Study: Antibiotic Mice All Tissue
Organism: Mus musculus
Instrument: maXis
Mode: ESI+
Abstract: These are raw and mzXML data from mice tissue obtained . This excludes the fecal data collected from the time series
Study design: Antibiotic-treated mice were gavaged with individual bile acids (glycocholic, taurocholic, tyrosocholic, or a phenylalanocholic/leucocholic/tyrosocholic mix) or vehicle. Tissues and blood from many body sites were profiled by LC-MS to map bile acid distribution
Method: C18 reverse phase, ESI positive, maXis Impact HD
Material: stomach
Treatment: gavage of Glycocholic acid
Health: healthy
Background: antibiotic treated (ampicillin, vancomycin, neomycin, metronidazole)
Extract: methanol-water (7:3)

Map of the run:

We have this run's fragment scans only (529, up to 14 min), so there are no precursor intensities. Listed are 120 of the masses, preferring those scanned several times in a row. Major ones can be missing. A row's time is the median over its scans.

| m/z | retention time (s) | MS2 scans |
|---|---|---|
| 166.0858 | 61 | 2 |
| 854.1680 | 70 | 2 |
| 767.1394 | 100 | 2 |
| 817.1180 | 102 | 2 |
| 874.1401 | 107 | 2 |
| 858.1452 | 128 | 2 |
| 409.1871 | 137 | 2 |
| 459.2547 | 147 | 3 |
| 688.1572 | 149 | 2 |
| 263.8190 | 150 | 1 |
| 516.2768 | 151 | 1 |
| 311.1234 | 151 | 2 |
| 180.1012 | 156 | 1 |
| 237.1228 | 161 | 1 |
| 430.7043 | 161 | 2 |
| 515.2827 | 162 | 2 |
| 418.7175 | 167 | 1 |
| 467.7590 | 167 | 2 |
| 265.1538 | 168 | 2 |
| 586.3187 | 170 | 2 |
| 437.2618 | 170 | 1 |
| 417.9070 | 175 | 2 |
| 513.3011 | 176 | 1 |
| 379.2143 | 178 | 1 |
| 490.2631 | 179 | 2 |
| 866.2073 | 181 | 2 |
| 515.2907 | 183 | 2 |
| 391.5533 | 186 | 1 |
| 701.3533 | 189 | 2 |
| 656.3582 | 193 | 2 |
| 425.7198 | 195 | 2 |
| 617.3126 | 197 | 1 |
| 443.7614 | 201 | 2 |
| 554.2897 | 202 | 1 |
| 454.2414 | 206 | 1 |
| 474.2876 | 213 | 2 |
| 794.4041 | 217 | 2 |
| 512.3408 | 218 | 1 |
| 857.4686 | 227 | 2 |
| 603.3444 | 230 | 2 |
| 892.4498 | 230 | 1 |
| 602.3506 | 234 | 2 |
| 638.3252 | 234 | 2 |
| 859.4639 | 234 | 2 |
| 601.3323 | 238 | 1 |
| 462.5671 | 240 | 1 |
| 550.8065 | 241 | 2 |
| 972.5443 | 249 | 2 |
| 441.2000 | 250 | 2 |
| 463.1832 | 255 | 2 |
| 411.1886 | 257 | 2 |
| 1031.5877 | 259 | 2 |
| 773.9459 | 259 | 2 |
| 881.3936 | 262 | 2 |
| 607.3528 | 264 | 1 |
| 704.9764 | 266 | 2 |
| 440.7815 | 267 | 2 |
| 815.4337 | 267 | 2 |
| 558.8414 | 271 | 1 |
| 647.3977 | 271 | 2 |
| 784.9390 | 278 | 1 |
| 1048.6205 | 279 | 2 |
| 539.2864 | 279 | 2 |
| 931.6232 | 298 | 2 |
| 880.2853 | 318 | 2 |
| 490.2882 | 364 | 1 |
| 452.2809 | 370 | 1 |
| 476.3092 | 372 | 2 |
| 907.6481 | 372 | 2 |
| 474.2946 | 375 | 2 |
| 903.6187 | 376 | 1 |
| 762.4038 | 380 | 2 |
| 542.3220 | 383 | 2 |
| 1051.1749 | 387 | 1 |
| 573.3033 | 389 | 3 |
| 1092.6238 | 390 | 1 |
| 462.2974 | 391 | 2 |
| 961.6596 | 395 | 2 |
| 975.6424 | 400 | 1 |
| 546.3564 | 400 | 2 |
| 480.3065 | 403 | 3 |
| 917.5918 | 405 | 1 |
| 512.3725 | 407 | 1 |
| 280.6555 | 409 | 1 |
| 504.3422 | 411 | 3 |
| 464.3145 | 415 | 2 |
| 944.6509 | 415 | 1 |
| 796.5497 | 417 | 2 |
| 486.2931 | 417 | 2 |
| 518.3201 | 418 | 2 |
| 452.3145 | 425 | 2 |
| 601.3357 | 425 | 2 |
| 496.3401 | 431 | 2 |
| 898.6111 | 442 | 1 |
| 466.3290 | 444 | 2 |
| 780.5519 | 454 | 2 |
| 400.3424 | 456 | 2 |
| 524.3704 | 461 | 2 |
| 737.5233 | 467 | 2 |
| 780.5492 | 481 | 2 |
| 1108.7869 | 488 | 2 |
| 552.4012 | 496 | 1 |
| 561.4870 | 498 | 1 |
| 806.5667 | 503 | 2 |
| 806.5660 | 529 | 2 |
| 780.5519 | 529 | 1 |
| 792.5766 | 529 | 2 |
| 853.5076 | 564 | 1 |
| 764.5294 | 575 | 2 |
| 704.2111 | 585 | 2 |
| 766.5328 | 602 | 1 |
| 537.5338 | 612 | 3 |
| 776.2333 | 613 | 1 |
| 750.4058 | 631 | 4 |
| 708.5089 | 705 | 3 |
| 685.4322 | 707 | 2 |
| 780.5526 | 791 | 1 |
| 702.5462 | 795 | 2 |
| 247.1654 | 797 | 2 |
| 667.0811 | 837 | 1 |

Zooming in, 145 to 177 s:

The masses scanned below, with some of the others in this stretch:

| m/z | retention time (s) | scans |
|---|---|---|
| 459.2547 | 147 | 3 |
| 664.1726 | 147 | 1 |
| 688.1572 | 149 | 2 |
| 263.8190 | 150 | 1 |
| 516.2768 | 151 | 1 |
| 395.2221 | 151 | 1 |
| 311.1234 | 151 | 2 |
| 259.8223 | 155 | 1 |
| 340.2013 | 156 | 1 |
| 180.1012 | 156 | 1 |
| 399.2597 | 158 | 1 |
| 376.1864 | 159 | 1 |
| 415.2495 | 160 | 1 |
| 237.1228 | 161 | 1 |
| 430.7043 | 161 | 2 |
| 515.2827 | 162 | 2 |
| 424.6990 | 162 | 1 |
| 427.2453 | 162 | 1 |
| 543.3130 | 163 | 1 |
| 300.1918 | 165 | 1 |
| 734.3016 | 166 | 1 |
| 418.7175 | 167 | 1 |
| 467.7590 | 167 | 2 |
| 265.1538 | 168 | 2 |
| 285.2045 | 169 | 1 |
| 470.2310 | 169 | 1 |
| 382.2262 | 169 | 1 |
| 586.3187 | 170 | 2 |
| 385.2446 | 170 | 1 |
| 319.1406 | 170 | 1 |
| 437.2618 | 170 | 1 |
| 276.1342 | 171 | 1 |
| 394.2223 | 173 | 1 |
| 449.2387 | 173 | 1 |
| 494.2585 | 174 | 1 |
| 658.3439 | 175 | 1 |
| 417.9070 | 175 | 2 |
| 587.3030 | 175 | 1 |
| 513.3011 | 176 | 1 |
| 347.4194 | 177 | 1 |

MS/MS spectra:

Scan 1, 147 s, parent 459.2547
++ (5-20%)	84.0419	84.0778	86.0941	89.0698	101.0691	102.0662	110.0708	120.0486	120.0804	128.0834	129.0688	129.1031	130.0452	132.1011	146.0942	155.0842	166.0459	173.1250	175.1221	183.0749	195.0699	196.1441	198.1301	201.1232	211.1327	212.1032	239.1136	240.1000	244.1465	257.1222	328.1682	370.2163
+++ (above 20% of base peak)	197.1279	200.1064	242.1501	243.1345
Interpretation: Ion C19H35N6O7+, likely [M+H]+ of C19H34N6O7; structure open. This scan alone may not settle the call. Estimated probability 0.86.
Chance of each structure for C19H34N6O7 [M+H]+: CC(C)CC(NC(=O)C(CCC(N)=O)NC(=O)C(CCC(N)=O)NC(=O)C(C)N)C(=O)O (in silico): 0.12 | CCC(C)C(NC(=O)C(CCC(N)=O)NC(=O)C(CCC(N)=O)NC(=O)C(C)N)C(=O)O (in silico): 0.04 | something else: 0.84
Peak assignments: m/z 102.0662 C3H8N3O+ | m/z 110.0708 C5H8N3+ | m/z 120.0804 C8H10N+ | m/z 129.0688 C10H9+ | m/z 132.1011 C6H14NO2+ | m/z 155.0842 C12H11+ | m/z 166.0459 C3H8N3O5+ | m/z 175.1221 C11H15N2+ | m/z 183.0749 C6H9N5O2+• | m/z 196.1441 C10H18N3O+ | m/z 197.1279 C10H17N2O2+ | m/z 200.1064 C13H14NO+ | m/z 201.1232 C9H17N2O3+ | m/z 211.1327 C12H19O3+ | m/z 212.1032 C9H14N3O3+ | m/z 239.1136 C10H15N4O3+ | m/z 242.1501 C11H20N3O3+

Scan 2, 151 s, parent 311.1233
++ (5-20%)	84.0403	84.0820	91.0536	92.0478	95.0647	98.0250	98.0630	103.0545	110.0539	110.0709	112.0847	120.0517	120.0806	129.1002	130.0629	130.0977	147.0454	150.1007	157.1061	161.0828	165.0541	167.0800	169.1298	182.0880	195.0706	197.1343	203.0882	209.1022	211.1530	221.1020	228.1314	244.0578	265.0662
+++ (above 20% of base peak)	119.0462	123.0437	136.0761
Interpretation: [M+H]+ of C14H18N2O6; a weak lead is Glutamyltyrosine, NC(CCC(=O)NC(Cc1ccc(O)cc1)C(=O)O)C(=O)O or something close to it. Estimated probability 0.56. Class: Carboxylic acids and derivatives.
Chance of each structure for C14H18N2O6 [M+H]+: Glutamyltyrosine, NC(CCC(=O)NC(Cc1ccc(O)cc1)C(=O)O)C(=O)O: 0.24 | tyrosylglutamic acid, NC(Cc1ccc(O)cc1)C(=O)NC(CCC(=O)O)C(=O)O: 0.12 | alpha-Glutamyl-Tyrosine, NC(CCC(=O)O)C(=O)NC(Cc1ccc(O)cc1)C(=O)O: 0.07 | something else: 0.57
Peak assignments: m/z 91.0536 C7H7+ | m/z 103.0545 C8H7+ | m/z 120.0806 C8H10N+ | m/z 123.0437 C7H7O2+ | m/z 136.0761 C8H10NO+ | m/z 165.0541 C9H9O3+

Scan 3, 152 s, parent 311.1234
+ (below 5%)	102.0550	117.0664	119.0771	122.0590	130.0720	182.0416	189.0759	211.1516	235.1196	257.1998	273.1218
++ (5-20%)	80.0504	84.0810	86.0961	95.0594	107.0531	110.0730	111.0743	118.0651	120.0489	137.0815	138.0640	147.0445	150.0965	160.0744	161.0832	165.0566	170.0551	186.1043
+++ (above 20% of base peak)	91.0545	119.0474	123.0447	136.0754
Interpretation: Ion C14H19N2O6+, likely [M+H]+ of C14H18N2O6; structure open. Estimated probability 0.86. Class: Carboxylic acids and derivatives.
Chance of each structure for C14H18N2O6 [M+H]+: tyrosylglutamic acid, NC(Cc1ccc(O)cc1)C(=O)NC(CCC(=O)O)C(=O)O: 0.16 | Glutamyltyrosine, NC(CCC(=O)NC(Cc1ccc(O)cc1)C(=O)O)C(=O)O: 0.10 | something else: 0.74
Peak assignments: m/z 84.0810 C5H10N+ | m/z 86.0961 C5H12N+ | m/z 91.0545 C7H7+ | m/z 95.0594 C5H7N2+ | m/z 102.0550 C4H8NO2+ | m/z 117.0664 C4H9N2O2+ | m/z 118.0651 C8H8N+ | m/z 122.0590 C7H8NO+ | m/z 123.0447 C7H7O2+ | m/z 136.0754 C8H10NO+ | m/z 147.0445 C9H7O2+ | m/z 160.0744 C10H10NO+ | m/z 189.0759 C8H13O5+

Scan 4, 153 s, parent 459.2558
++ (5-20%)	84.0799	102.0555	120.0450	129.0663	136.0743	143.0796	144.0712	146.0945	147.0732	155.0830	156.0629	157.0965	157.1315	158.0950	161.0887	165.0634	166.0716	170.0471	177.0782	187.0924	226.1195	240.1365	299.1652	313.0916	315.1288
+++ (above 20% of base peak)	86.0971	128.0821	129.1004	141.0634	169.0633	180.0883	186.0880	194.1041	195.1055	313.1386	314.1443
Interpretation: Ion formula probably C19H35N6O7+. This scan alone may not settle the call. Estimated probability 0.70.
Chance of each structure for C19H34N6O7 [M+H]+: CC(C)CC(NC(=O)C(CCC(N)=O)NC(=O)C(CCC(N)=O)NC(=O)C(C)N)C(=O)O (in silico): 0.09 | CCC(C)C(NC(=O)C(CCC(N)=O)NC(=O)C(CCC(N)=O)NC(=O)C(C)N)C(=O)O (in silico): 0.03 | something else: 0.88
Peak assignments: m/z 84.0799 C5H10N+ | m/z 86.0971 C5H12N+ | m/z 102.0555 C4H8NO2+ | m/z 120.0450 C7H6NO+ | m/z 128.0821 C5H10N3O+ | m/z 129.0663 C5H9N2O2+ | m/z 136.0743 C6H8N4+• | m/z 156.0629 C5H8N4O2+• | m/z 157.0965 C7H13N2O2+ | m/z 166.0716 C6H8N5O+ | m/z 169.0633 C10H7N3+• | m/z 177.0782 C10H11NO2+• | m/z 180.0883 C7H10N5O+ | m/z 194.1041 C8H12N5O+ | m/z 299.1652 C8H23N6O6+ | m/z 313.1386 C14H21N2O6+ | m/z 315.1288 C12H19N4O6+

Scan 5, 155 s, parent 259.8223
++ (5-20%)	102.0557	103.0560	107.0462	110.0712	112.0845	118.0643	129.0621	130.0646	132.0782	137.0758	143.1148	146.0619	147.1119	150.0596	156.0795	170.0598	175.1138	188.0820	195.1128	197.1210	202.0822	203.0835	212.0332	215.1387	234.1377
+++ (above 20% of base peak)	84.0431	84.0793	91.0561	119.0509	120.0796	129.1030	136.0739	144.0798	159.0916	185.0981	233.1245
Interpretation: No confident match or formula.

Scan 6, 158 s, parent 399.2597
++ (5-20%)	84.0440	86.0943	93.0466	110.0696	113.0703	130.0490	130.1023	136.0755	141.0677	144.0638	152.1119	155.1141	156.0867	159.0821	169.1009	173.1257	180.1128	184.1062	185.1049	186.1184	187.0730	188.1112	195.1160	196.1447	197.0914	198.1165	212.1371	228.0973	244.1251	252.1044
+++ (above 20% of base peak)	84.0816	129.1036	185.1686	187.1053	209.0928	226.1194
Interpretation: Low-mass fragments fit 169.1009 C13H13+, 136.0755 C8H10NO+, 130.0490 C5H8NO3+, 113.0703 C5H9N2O+, 84.0440 C4H6NO+.

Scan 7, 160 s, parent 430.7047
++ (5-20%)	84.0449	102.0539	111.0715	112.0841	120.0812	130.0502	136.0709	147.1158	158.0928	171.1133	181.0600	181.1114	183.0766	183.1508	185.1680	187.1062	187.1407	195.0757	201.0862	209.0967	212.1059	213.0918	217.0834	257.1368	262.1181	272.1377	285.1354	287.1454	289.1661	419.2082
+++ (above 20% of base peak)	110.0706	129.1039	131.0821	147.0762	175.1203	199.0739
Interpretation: Low-mass fragments fit 147.1158 C11H15+, 147.0762 C5H11N2O3+, 130.0502 C5H8NO3+, 120.0812 C8H10N+, 110.0706 C5H8N3+, 102.0539 C4H8NO2+, 84.0449 C4H6NO+. Commonly read as 110.0706 (histidine immonium), 84.0449 (glutamate or glutamine fragment), though other structures fit.

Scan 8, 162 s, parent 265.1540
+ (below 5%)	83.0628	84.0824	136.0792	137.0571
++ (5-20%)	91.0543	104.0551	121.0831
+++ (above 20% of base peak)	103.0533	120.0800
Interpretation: Ion C14H21N2O3+, likely [M+H]+ of C14H20N2O3; structure open. This scan alone may not settle the call. Estimated probability 0.85.
Chance of each structure for C14H20N2O3 [M+H]+: CC(C)NCC(=O)NC(Cc1ccccc1)C(=O)O: 0.07 | Valylphenylalanine, CC(C)C(N)C(=O)NC(Cc1ccccc1)C(=O)O: 0.05 | Phenylalanylvaline, CC(C)C(NC(=O)C(N)Cc1ccccc1)C(=O)O: 0.04 | something else: 0.84
Peak assignments: m/z 91.0543 C7H7+ | m/z 103.0533 C8H7+ | m/z 120.0800 C8H10N+

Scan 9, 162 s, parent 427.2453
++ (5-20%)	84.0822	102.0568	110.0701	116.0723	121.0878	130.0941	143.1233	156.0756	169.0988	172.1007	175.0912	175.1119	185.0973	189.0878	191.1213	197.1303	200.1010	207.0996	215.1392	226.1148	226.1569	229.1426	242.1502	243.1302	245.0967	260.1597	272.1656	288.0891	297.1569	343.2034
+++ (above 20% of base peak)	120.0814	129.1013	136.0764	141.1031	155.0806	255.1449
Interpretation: Low-mass fragments fit 156.0756 C6H10N3O2+, 110.0701 C5H8N3+. Commonly read as 110.0701 (histidine immonium), though other structures fit.

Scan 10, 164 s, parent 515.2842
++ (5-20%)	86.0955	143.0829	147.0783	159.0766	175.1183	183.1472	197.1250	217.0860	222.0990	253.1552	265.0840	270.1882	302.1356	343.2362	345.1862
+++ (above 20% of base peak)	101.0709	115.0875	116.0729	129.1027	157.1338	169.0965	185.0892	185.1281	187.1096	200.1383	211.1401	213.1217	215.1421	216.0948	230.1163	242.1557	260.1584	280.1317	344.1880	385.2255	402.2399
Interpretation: Low-mass fragments fit 157.1338 C8H17N2O+, 129.1027 C6H13N2O+, 101.0709 C4H9N2O+, 86.0955 C5H12N+. Commonly read as 86.0955 (leucine or isoleucine immonium), though other structures fit.

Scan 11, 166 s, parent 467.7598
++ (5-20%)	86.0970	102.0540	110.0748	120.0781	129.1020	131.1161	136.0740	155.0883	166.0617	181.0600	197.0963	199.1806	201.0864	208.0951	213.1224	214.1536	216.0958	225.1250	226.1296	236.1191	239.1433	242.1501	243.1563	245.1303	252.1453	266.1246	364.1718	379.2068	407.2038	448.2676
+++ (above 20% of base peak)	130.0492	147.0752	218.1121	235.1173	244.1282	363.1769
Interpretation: Low-mass fragments fit 147.0752 C5H11N2O3+, 130.0492 C5H8NO3+, 129.1020 C6H13N2O+, 102.0540 C4H8NO2+, 86.0970 C5H12N+.

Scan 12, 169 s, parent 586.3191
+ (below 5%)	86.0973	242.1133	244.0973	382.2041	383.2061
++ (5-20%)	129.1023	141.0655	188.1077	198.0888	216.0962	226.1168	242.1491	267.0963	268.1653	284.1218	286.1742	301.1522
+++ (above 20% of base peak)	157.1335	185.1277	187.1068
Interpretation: Ion C25H44N7O9+, likely [M+H]+ of C25H43N7O9; structure open. Estimated probability 0.89. Class: Polypeptides.
Peak assignments: m/z 129.1023 C6H13N2O+ | m/z 141.0655 C6H9N2O2+ | m/z 157.1335 C8H17N2O+ | m/z 185.1277 C9H17N2O2+ | m/z 187.1068 C8H15N2O3+ | m/z 242.1491 C11H20N3O3+ | m/z 244.0973 C14H14NO3+ | m/z 267.0963 C12H15N2O5+ | m/z 268.1653 C13H22N3O3+ | m/z 383.2061 C20H31O7+

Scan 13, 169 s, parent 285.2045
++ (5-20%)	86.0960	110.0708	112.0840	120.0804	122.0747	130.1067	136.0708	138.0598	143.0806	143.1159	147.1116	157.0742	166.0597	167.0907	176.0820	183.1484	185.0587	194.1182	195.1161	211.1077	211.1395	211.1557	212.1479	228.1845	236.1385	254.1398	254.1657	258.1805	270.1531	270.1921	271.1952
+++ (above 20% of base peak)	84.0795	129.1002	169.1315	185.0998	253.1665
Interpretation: Low-mass fragments fit 120.0804 C8H10N+, 110.0708 C5H8N3+, 86.0960 C5H12N+. Commonly read as 120.0804 (phenylalanine immonium), 110.0708 (histidine immonium), though other structures fit.

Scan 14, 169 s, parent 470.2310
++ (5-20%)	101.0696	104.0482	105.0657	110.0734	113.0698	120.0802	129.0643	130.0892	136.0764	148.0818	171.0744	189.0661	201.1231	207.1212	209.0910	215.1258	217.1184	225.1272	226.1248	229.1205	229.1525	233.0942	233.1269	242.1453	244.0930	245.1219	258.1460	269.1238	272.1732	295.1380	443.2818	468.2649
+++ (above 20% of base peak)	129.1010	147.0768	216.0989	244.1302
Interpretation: Low-mass fragments fit 120.0802 C8H10N+, 113.0698 C5H9N2O+, 105.0657 C3H9N2O2+.

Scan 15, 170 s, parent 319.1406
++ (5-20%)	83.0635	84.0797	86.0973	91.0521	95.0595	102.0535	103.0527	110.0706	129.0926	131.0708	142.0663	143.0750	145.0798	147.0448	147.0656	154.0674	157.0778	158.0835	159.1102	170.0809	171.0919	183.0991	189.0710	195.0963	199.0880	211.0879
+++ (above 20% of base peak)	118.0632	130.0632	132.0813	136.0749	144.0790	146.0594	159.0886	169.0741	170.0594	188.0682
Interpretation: Ion formula C15H19N4O4+; adduct and structure open. Estimated probability 0.95. Class: Carboxylic acids and derivatives.
Peak assignments: m/z 84.0797 C5H10N+ | m/z 95.0595 C5H7N2+ | m/z 110.0706 C5H8N3+ | m/z 131.0708 C6H11O3+ | m/z 132.0813 C9H10N+ | m/z 136.0749 C8H10NO+ | m/z 146.0594 C9H8NO+ | m/z 170.0594 C11H8NO+ | m/z 170.0809 C8H12NO3+ | m/z 171.0919 C11H11N2+ | m/z 188.0682 C9H8N4O+•

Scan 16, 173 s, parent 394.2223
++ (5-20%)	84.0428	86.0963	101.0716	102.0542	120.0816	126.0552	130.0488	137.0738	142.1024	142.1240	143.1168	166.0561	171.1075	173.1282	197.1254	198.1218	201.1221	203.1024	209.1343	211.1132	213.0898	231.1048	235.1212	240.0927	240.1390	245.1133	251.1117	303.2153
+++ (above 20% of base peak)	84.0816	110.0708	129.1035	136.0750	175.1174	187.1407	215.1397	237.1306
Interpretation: Low-mass fragments fit 130.0488 C5H8NO3+, 126.0552 C6H8NO2+, 110.0708 C5H8N3+, 102.0542 C4H8NO2+, 101.0716 C4H9N2O+, 86.0963 C5H12N+. Commonly read as 110.0708 (histidine immonium), though other structures fit.

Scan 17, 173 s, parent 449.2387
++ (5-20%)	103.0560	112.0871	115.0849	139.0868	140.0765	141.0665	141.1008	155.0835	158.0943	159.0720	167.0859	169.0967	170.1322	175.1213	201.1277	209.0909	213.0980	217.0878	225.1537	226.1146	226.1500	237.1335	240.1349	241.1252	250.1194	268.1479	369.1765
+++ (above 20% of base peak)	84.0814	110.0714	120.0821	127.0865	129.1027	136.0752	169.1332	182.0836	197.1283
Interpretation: Ion formula probably C22H33N4O6+. Estimated probability 0.56.
Peak assignments: m/z 84.0814 C5H10N+ | m/z 110.0714 C5H8N3+ | m/z 112.0871 C5H10N3+ | m/z 127.0865 C6H11N2O+ | m/z 129.1027 C6H13N2O+ | m/z 136.0752 C8H10NO+ | m/z 139.0868 C7H11N2O+ | m/z 167.0859 C13H11+ | m/z 169.0967 C8H13N2O2+ | m/z 169.1332 C9H17N2O+ | m/z 182.0836 C12H10N2+• | m/z 197.1283 C10H17N2O2+ | m/z 201.1277 C14H17O+ | m/z 209.0909 C10H13N2O3+ | m/z 213.0980 C8H13N4O3+ | m/z 217.0878 C16H11N+• | m/z 369.1765 C16H25N4O6+

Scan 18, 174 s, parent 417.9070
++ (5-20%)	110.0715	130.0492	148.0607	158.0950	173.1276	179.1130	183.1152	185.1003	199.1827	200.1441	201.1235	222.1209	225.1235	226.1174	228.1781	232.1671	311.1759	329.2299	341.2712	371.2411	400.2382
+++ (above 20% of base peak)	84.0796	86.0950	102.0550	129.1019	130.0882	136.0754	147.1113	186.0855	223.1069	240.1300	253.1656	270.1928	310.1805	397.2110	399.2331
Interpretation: Low-mass fragments fit 136.0754 C8H10NO+, 130.0492 C5H8NO3+, 102.0550 C4H8NO2+. Commonly read as 136.0754 (tyrosine immonium), though other structures fit.

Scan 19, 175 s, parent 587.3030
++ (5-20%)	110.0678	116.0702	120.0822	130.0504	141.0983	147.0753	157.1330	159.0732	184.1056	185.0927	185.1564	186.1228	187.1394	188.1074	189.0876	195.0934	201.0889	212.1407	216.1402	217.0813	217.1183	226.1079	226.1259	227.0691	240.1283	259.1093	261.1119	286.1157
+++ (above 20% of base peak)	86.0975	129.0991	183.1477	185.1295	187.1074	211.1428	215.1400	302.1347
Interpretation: Low-mass fragments fit 147.0753 C5H11N2O3+, 130.0504 C5H8NO3+, 116.0702 C5H10NO2+.

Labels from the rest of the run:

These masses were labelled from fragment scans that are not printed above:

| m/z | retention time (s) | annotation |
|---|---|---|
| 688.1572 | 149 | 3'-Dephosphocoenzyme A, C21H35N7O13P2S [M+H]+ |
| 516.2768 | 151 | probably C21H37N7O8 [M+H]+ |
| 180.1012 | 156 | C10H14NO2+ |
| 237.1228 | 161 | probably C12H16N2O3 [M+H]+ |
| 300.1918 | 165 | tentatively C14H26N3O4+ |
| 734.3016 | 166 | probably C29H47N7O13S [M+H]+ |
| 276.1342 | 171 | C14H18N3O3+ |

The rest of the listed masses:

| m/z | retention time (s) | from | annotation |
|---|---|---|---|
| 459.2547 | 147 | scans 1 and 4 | probably C19H34N6O7 [M+H]+ |
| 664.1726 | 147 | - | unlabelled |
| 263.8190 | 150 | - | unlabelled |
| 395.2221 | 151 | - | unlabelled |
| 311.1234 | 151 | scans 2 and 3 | tentatively Glutamyltyrosine or an isomer, C14H18N2O6 [M+H]+ |
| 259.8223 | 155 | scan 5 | unlabelled |
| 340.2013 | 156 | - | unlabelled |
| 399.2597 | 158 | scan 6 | unlabelled |
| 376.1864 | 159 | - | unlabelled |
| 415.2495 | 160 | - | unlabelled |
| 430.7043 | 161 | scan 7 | unlabelled |
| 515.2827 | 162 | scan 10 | unlabelled |
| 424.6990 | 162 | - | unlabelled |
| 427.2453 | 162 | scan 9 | unlabelled |
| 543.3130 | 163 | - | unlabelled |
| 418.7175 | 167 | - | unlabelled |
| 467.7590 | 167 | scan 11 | unlabelled |
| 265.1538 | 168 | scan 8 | probably C14H20N2O3 [M+H]+ |
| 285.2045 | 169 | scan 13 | unlabelled |
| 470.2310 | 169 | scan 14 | unlabelled |
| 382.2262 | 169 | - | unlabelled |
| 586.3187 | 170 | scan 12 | probably C25H43N7O9 [M+H]+ |
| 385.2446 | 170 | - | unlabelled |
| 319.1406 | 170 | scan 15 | C15H19N4O4+ |
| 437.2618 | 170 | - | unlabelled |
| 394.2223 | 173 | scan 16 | unlabelled |
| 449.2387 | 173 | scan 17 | tentatively C22H33N4O6+ |
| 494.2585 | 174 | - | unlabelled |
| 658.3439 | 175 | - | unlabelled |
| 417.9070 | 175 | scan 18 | unlabelled |
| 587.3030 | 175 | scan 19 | unlabelled |
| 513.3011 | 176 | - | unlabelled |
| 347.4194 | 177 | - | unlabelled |